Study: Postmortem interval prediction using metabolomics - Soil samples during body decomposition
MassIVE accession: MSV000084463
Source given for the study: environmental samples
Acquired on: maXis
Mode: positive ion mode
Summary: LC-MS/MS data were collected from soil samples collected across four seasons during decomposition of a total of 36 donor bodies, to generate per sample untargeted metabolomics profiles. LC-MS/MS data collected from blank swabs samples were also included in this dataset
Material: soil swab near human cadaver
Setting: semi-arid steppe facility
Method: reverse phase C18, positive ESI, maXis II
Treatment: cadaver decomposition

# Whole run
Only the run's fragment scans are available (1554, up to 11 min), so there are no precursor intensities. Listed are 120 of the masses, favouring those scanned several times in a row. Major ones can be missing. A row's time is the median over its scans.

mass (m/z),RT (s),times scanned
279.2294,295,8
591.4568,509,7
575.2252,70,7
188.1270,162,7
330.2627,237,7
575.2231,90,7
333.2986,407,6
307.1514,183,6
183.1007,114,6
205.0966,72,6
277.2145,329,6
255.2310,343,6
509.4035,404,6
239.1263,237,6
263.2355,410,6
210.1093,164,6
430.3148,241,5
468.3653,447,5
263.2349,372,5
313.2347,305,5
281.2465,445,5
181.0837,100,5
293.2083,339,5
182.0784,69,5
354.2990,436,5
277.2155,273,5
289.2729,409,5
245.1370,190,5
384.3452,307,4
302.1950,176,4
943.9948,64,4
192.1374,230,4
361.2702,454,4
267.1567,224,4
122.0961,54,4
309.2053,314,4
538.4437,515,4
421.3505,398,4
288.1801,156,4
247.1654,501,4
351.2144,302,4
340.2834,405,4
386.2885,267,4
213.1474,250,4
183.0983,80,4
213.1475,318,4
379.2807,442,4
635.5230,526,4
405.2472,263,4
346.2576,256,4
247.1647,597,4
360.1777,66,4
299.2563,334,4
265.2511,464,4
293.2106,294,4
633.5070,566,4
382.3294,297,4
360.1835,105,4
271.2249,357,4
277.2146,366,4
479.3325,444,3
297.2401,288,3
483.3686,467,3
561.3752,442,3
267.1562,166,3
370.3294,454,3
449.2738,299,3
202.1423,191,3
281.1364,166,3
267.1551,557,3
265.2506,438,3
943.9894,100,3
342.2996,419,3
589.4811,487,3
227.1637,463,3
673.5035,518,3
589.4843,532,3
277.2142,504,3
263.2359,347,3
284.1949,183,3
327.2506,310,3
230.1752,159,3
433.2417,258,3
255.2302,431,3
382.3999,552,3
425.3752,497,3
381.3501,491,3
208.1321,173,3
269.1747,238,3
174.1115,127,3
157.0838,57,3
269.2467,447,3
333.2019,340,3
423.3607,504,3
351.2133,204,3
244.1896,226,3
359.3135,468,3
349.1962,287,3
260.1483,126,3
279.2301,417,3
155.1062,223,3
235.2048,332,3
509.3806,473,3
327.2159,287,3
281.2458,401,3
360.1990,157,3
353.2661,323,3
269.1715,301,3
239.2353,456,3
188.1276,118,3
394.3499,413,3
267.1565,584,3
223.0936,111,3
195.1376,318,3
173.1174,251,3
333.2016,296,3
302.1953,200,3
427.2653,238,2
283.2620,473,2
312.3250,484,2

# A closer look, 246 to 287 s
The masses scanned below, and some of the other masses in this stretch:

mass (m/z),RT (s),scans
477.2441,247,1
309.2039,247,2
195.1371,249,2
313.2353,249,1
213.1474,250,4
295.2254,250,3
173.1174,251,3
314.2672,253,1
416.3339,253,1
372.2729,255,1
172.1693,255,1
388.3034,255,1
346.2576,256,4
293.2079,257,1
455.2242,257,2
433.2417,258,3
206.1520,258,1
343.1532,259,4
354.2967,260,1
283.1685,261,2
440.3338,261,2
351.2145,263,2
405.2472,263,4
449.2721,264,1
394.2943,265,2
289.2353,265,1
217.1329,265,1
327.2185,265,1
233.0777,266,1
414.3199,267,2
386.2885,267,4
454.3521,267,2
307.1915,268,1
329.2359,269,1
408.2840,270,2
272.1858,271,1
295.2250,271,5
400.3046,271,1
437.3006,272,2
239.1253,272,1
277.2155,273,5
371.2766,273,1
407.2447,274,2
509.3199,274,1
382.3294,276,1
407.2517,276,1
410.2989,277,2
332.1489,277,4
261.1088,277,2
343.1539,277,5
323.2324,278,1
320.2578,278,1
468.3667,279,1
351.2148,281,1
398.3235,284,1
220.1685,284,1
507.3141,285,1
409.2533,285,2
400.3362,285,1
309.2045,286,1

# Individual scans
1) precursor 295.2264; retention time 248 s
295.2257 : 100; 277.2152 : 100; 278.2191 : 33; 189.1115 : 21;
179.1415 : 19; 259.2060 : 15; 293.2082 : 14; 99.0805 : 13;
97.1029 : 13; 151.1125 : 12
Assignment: Ion formula C18H31O3+; adduct and structure open.
Assigned peaks:
  295.2257 C18H31O3+ (precursor)
  277.2152 C18H29O2+ loss of H2O
  259.2060 C18H27O+ loss of 2 H2O
  179.1415 C12H19O+
  151.1125 C10H15O+
  99.0805 C6H11O+
  97.1029 C7H13+

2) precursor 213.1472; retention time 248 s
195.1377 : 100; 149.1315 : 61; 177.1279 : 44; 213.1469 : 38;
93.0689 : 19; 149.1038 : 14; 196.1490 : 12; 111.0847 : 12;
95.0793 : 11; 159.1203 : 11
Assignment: Ion formula C12H21O3+; adduct and structure open.
Assigned peaks:
  213.1469 C12H21O3+ (precursor)
  195.1377 C12H19O2+ loss of H2O
  177.1279 C12H17O+ loss of 2 H2O
  149.1315 C11H17+ loss of CH2O2 + H2O
  93.0689 C7H9+

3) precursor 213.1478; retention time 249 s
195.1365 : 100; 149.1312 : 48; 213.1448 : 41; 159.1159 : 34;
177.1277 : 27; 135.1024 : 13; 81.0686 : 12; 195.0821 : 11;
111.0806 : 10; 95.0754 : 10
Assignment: Ion formula C12H21O3+; adduct and structure open.
Assigned peaks:
  195.1365 C12H19O2+ loss of H2O
  177.1277 C12H17O+ loss of 2 H2O
  159.1159 C12H15+ loss of 3 H2O
  149.1312 C11H17+ loss of CH2O2 + H2O
  135.1024 C6H15O3+ loss of C6H6
  111.0806 C7H11O+
  81.0686 C6H9+

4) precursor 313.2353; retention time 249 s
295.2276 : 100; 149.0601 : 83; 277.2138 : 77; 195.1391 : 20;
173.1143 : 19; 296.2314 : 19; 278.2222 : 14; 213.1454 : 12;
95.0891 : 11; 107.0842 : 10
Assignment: Ion formula C18H33O4+; adduct and structure open.
Assigned peaks:
  295.2276 C18H31O3+ loss of H2O
  277.2138 C18H29O2+ loss of 2 H2O
  195.1391 C12H19O2+
  149.0601 C9H9O2+
  107.0842 C8H11+

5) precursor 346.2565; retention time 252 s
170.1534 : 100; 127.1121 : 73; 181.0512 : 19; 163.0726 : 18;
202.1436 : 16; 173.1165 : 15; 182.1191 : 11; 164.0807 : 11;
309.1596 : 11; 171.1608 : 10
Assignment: Tentative composition C18H36NO5+.
Assigned peaks:
  202.1436 C10H20NO3+
  182.1191 C10H16NO2+
  173.1165 C9H17O3+
  170.1534 C10H20NO+
  127.1121 C8H15O+

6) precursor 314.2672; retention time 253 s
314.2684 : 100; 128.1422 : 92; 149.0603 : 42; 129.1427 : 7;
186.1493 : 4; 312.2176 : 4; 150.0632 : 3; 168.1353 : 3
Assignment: Ion formula C18H36NO3+; adduct and structure open. A better scan would help confirm this.
Assigned peaks:
  314.2684 C18H36NO3+ (precursor)
  186.1493 C10H20NO2+
  128.1422 C8H18N+

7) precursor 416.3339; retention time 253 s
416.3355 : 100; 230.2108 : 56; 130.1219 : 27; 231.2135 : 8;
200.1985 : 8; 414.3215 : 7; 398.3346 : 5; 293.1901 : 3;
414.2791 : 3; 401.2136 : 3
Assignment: Formula candidates: C23H46NO5+, score 0.44.

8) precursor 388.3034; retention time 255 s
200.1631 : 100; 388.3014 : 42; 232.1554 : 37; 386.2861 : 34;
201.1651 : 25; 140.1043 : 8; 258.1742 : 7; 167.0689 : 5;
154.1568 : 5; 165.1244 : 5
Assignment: Formula candidates: C21H42NO5+, score 0.87. The first would be C21H41NO5 as [M+H]+. Under C21H42NO5+: fragment formulas: 232.1554 C11H22NO4+, 200.1631 C11H22NO2+, 167.0689 C9H11O3+.

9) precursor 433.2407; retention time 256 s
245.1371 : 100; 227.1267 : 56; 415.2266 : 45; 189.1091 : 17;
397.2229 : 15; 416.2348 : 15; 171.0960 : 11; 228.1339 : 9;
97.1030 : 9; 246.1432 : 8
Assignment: Tentative composition C21H37O9+.
Assigned peaks:
  397.2229 C21H33O7+ loss of 2 H2O
  245.1371 C12H21O5+
  227.1267 C12H19O4+
  97.1030 C7H13+

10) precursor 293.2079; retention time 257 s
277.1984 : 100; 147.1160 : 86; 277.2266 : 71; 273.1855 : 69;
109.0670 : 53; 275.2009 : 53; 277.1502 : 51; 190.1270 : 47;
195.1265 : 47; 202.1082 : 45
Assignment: Ion formula C18H29O3+; adduct and structure open. A better scan would help confirm this. Much of the strong signal is not assigned to this ion.

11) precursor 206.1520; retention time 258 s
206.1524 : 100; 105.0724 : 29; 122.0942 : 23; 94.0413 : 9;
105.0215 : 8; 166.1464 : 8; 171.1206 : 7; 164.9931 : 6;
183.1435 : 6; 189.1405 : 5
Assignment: Tentative composition C13H20NO+.

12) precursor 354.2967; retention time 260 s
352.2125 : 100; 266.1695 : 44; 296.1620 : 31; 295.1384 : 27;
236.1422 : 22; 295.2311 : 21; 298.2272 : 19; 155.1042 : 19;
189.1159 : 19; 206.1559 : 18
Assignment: No confident match or formula.

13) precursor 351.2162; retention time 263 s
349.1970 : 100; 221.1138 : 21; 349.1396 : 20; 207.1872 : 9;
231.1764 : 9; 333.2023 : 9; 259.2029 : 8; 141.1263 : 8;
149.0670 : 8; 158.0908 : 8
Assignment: Tentative composition C18H32NaO5+. Another ion of the same compound would help confirm this.

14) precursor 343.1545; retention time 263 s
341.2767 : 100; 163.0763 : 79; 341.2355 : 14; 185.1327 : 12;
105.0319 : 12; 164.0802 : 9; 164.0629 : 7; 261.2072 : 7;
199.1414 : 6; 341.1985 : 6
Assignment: Ion formula C20H23O5+; adduct and structure open. A better scan would help confirm this.

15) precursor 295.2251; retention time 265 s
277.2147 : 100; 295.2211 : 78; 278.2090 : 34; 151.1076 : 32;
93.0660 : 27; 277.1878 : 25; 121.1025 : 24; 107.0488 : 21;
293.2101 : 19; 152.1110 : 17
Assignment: Mass differences fit H2O to 277.2147. By mass alone: 121.1025 C9H13+.

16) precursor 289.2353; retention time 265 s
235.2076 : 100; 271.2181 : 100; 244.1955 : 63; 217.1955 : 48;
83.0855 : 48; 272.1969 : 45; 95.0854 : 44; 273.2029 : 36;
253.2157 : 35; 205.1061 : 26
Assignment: Tentative composition C16H33O4+. Much of the strong signal is not assigned to this ion.

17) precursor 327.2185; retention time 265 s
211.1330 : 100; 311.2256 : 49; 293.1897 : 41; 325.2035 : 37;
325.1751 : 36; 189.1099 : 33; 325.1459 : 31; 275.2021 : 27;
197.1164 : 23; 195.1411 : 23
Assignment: Tentative composition C18H31O5+. A better scan would help confirm this. Much of the strong signal is not assigned to this ion.

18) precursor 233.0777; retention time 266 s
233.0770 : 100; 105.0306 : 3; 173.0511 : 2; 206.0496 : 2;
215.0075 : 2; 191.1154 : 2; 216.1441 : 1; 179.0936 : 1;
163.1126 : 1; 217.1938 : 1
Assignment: Ion formula C11H14NaO4+; adduct and structure open. Another ion of the same compound would help confirm this.

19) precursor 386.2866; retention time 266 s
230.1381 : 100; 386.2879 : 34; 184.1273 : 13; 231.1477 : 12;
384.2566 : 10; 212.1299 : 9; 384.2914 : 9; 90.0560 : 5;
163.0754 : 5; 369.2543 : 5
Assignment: By mass alone: 90.0560 C3H8NO2+. Formula candidates: C21H40NO5+, score 0.15.

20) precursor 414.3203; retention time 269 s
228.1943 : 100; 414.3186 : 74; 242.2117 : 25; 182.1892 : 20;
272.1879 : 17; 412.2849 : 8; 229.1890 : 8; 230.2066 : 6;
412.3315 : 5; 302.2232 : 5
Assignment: Formula candidates: C23H44NO5+, score 0.62. The first would be C23H43NO5 as [M+H]+. Under C23H44NO5+: fragments: 272.1879 C14H26NO4+, 242.2117 C14H28NO2+, 228.1943 C13H26NO2+, 182.1892 C12H24N+.

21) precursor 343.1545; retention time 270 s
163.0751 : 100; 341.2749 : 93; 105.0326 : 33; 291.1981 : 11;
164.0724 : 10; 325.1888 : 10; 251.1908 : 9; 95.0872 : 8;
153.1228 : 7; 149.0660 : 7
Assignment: Likely Di(propylene glycol) dibenzoate, CC(COCC(C)OC(=O)c1ccccc1)OC(=O)c1ccccc1 or a close isomer (C20H22O5, [M+H]+).
Ranked candidates for C20H22O5 [M+H]+:
  Di(propylene glycol) dibenzoate, CC(COCC(C)OC(=O)c1ccccc1)OC(=O)c1ccccc1, p=43%
  2-(2-benzoyloxypropoxy)propyl benzoate, CC(COC(=O)c1ccccc1)OCC(C)OC(=O)c1ccccc1, p=5%
  3-(3-benzoyloxypropoxy)propyl benzoate, O=C(OCCCOCCCOC(=O)c1ccccc1)c1ccccc1, p=4%
  something else, p=48%
Assigned peaks:
  163.0751 C10H11O2+
  105.0326 C7H5O+
  95.0872 C7H11+

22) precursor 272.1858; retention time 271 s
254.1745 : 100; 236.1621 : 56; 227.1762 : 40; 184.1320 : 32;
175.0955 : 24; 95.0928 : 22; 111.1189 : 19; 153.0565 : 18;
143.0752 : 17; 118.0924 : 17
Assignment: Tentative composition C14H26NO4+.

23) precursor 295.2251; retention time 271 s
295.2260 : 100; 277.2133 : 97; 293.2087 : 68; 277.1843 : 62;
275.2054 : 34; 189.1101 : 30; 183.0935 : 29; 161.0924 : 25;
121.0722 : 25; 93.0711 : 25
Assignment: Tentative composition C18H31O3+.

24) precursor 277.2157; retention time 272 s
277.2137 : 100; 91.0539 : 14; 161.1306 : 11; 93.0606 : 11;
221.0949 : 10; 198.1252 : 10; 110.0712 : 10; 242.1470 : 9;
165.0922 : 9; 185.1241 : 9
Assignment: Tentative composition C18H29O2+.

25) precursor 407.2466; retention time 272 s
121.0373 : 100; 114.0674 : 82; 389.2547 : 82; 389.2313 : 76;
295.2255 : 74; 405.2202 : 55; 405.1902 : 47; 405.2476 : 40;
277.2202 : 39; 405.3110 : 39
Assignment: No annotation.

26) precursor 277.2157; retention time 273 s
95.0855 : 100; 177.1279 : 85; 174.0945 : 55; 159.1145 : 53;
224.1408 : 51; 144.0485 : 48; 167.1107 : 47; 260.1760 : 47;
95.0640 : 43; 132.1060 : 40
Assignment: Unknown.

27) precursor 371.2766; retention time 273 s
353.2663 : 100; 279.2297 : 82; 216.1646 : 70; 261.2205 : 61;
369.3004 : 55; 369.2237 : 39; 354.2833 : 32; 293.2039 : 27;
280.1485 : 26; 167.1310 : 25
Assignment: Mass differences fit H2O to 353.2663. Formula candidates: C22H35N4O+, score 0.29.

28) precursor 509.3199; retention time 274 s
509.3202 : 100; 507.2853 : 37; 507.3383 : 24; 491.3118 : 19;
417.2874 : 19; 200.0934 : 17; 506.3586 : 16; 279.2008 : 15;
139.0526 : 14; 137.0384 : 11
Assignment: Mass differences fit H2O to 491.3118.

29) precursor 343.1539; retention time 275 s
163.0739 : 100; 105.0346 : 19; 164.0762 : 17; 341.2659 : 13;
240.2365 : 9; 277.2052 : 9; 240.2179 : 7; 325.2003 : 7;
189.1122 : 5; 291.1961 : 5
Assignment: Likely Di(propylene glycol) dibenzoate, CC(COCC(C)OC(=O)c1ccccc1)OC(=O)c1ccccc1 (C20H22O5, [M+H]+).
Ranked candidates for C20H22O5 [M+H]+:
  Di(propylene glycol) dibenzoate, CC(COCC(C)OC(=O)c1ccccc1)OC(=O)c1ccccc1, p=73%
  2-(2-benzoyloxypropoxy)propyl benzoate, CC(COC(=O)c1ccccc1)OCC(C)OC(=O)c1ccccc1, p=8%
  3-(3-benzoyloxypropoxy)propyl benzoate, O=C(OCCCOCCCOC(=O)c1ccccc1)c1ccccc1, p=5%
  something else, p=14%
Assigned peaks:
  189.1122 C9H17O4+
  163.0739 C10H11O2+ (*CC(C)OC(=O)c1ccccc1)
  105.0346 C7H5O+ benzoyl

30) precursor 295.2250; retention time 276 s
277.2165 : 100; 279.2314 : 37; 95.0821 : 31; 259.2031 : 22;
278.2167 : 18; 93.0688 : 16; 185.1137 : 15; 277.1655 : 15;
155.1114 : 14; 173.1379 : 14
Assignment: Ion formula C18H31O3+; adduct and structure open.

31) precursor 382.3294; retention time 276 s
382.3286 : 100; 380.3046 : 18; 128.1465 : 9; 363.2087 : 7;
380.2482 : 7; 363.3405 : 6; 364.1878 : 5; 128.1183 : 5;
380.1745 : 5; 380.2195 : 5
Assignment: Unknown.

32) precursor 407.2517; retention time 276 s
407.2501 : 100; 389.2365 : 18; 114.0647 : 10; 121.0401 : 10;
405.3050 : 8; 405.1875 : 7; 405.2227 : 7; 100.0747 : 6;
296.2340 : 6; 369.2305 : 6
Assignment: No annotation.

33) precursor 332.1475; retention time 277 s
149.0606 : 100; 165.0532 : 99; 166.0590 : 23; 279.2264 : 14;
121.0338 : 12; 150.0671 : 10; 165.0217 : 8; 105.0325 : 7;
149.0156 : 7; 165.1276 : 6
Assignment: Tentative composition C18H22NO5+.
Assigned peaks:
  165.1276 C11H17O+
  165.0532 C9H9O3+
  149.0606 C9H9O2+
  105.0325 C7H5O+

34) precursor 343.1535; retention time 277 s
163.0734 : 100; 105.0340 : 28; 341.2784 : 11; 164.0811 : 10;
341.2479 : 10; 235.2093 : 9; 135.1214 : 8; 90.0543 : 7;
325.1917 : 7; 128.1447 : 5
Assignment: [M+H]+ of C20H22O5; best candidate, uncertain: Di(propylene glycol) dibenzoate, CC(COCC(C)OC(=O)c1ccccc1)OC(=O)c1ccccc1.
Ranked candidates for C20H22O5 [M+H]+:
  Di(propylene glycol) dibenzoate, CC(COCC(C)OC(=O)c1ccccc1)OC(=O)c1ccccc1, p=58%
  2-(2-benzoyloxypropoxy)propyl benzoate, CC(COC(=O)c1ccccc1)OCC(C)OC(=O)c1ccccc1, p=8%
  3-(3-benzoyloxypropoxy)propyl benzoate, O=C(OCCCOCCCOC(=O)c1ccccc1)c1ccccc1, p=7%
  something else, p=27%
Assigned peaks:
  163.0734 C10H11O2+
  105.0340 C7H5O+

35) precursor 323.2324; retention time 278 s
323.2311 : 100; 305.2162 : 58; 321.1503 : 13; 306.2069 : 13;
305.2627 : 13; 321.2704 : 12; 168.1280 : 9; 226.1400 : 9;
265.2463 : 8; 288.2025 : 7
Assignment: Mass differences fit NH3 to 306.2069.

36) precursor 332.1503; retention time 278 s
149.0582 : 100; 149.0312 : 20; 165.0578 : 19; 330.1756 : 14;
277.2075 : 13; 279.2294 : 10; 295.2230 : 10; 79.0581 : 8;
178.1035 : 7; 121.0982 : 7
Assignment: Tentative composition C18H22NO5+. A better scan would help confirm this.
Assigned peaks:
  149.0582 C9H9O2+

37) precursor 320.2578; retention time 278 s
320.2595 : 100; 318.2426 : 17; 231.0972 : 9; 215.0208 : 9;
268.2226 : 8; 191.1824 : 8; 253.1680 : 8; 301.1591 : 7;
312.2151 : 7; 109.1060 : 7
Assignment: Tentative composition C20H34NO2+.

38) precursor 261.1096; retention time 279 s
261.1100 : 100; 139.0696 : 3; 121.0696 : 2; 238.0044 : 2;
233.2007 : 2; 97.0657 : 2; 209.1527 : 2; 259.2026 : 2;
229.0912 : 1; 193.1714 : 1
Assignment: Tentative composition C13H18NaO4+. Another ion of the same compound would help confirm this.

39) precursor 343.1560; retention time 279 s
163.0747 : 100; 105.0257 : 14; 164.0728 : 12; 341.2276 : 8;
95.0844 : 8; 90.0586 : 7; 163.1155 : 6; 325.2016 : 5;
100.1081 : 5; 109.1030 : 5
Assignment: [M+H]+ of C20H22O5; best candidate, uncertain: Di(propylene glycol) dibenzoate, CC(COCC(C)OC(=O)c1ccccc1)OC(=O)c1ccccc1. A better scan would help confirm this.
Ranked candidates for C20H22O5 [M+H]+:
  Di(propylene glycol) dibenzoate, CC(COCC(C)OC(=O)c1ccccc1)OC(=O)c1ccccc1, p=54%
  2-(2-benzoyloxypropoxy)propyl benzoate, CC(COC(=O)c1ccccc1)OCC(C)OC(=O)c1ccccc1, p=7%
  3-(3-benzoyloxypropoxy)propyl benzoate, O=C(OCCCOCCCOC(=O)c1ccccc1)c1ccccc1, p=6%
  something else, p=33%
Assigned peaks:
  163.0747 C10H11O2+
  109.1030 C8H13+
  95.0844 C7H11+

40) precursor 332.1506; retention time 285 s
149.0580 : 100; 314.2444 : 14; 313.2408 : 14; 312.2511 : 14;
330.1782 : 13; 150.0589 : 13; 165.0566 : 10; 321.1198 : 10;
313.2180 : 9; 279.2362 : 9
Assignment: C18H22NO5+; most likely C18H18O5 as [M+NH4]+. No structure assigned. A better scan would help confirm this.
Ranked candidates for C18H18O5 [M+NH4]+:
  Diethylene glycol dibenzoate, O=C(OCCOCCOC(=O)c1ccccc1)c1ccccc1, p=32%
  something else, p=68%
Assigned peaks:
  149.0580 C9H9O2+

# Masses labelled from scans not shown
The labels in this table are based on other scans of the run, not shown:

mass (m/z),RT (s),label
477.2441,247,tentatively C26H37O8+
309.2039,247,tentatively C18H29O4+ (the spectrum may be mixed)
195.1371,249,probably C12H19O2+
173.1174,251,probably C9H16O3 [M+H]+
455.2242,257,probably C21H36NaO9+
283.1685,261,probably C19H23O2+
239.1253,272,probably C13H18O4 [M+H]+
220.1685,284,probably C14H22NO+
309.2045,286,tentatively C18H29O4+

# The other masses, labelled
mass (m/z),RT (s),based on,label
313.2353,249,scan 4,C18H33O4+
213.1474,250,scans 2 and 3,C12H21O3+
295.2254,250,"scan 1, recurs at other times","C18H31O3+ (perhaps background, or a peak's tail)"
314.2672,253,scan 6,probably C18H36NO3+
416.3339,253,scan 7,unknown
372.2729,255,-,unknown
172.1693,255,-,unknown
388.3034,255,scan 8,unknown
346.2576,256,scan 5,tentatively C18H36NO5+
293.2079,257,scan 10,probably C18H29O3+ (the spectrum may be mixed)
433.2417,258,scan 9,tentatively C21H37O9+
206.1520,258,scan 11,tentatively C13H20NO+
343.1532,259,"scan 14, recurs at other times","probably C20H23O5+ (perhaps background, or a peak's tail)"
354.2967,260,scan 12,unknown
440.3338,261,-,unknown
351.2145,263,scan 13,tentatively C18H32NaO5+
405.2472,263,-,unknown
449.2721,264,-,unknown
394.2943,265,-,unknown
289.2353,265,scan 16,tentatively C16H33O4+ (the spectrum may be mixed)
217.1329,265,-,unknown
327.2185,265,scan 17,tentatively C18H31O5+ (the spectrum may be mixed)
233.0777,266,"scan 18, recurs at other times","probably C11H14NaO4+ (perhaps background, or a peak's tail)"
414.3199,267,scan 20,unknown
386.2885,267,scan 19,unknown
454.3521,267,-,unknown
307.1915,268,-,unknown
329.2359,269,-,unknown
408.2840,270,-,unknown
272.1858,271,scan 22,tentatively C14H26NO4+
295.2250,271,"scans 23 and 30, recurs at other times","tentatively C18H31O3+ (perhaps background, or a peak's tail)"
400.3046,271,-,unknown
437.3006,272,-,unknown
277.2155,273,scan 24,tentatively C18H29O2+
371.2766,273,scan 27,unknown
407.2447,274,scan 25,unknown
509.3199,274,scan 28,unknown
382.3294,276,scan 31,unknown
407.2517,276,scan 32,unknown
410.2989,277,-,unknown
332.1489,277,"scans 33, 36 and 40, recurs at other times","probably C18H18O5 [M+NH4]+ (perhaps background, or a peak's tail)"
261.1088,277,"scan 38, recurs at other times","tentatively C13H18NaO4+ (perhaps background, or a peak's tail)"
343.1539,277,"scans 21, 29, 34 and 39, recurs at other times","likely Di(propylene glycol) dibenzoate or an isomer, C20H22O5 [M+H]+, usually a lab contaminant (perhaps background, or a peak's tail)"
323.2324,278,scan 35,unknown
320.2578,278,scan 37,tentatively C20H34NO2+
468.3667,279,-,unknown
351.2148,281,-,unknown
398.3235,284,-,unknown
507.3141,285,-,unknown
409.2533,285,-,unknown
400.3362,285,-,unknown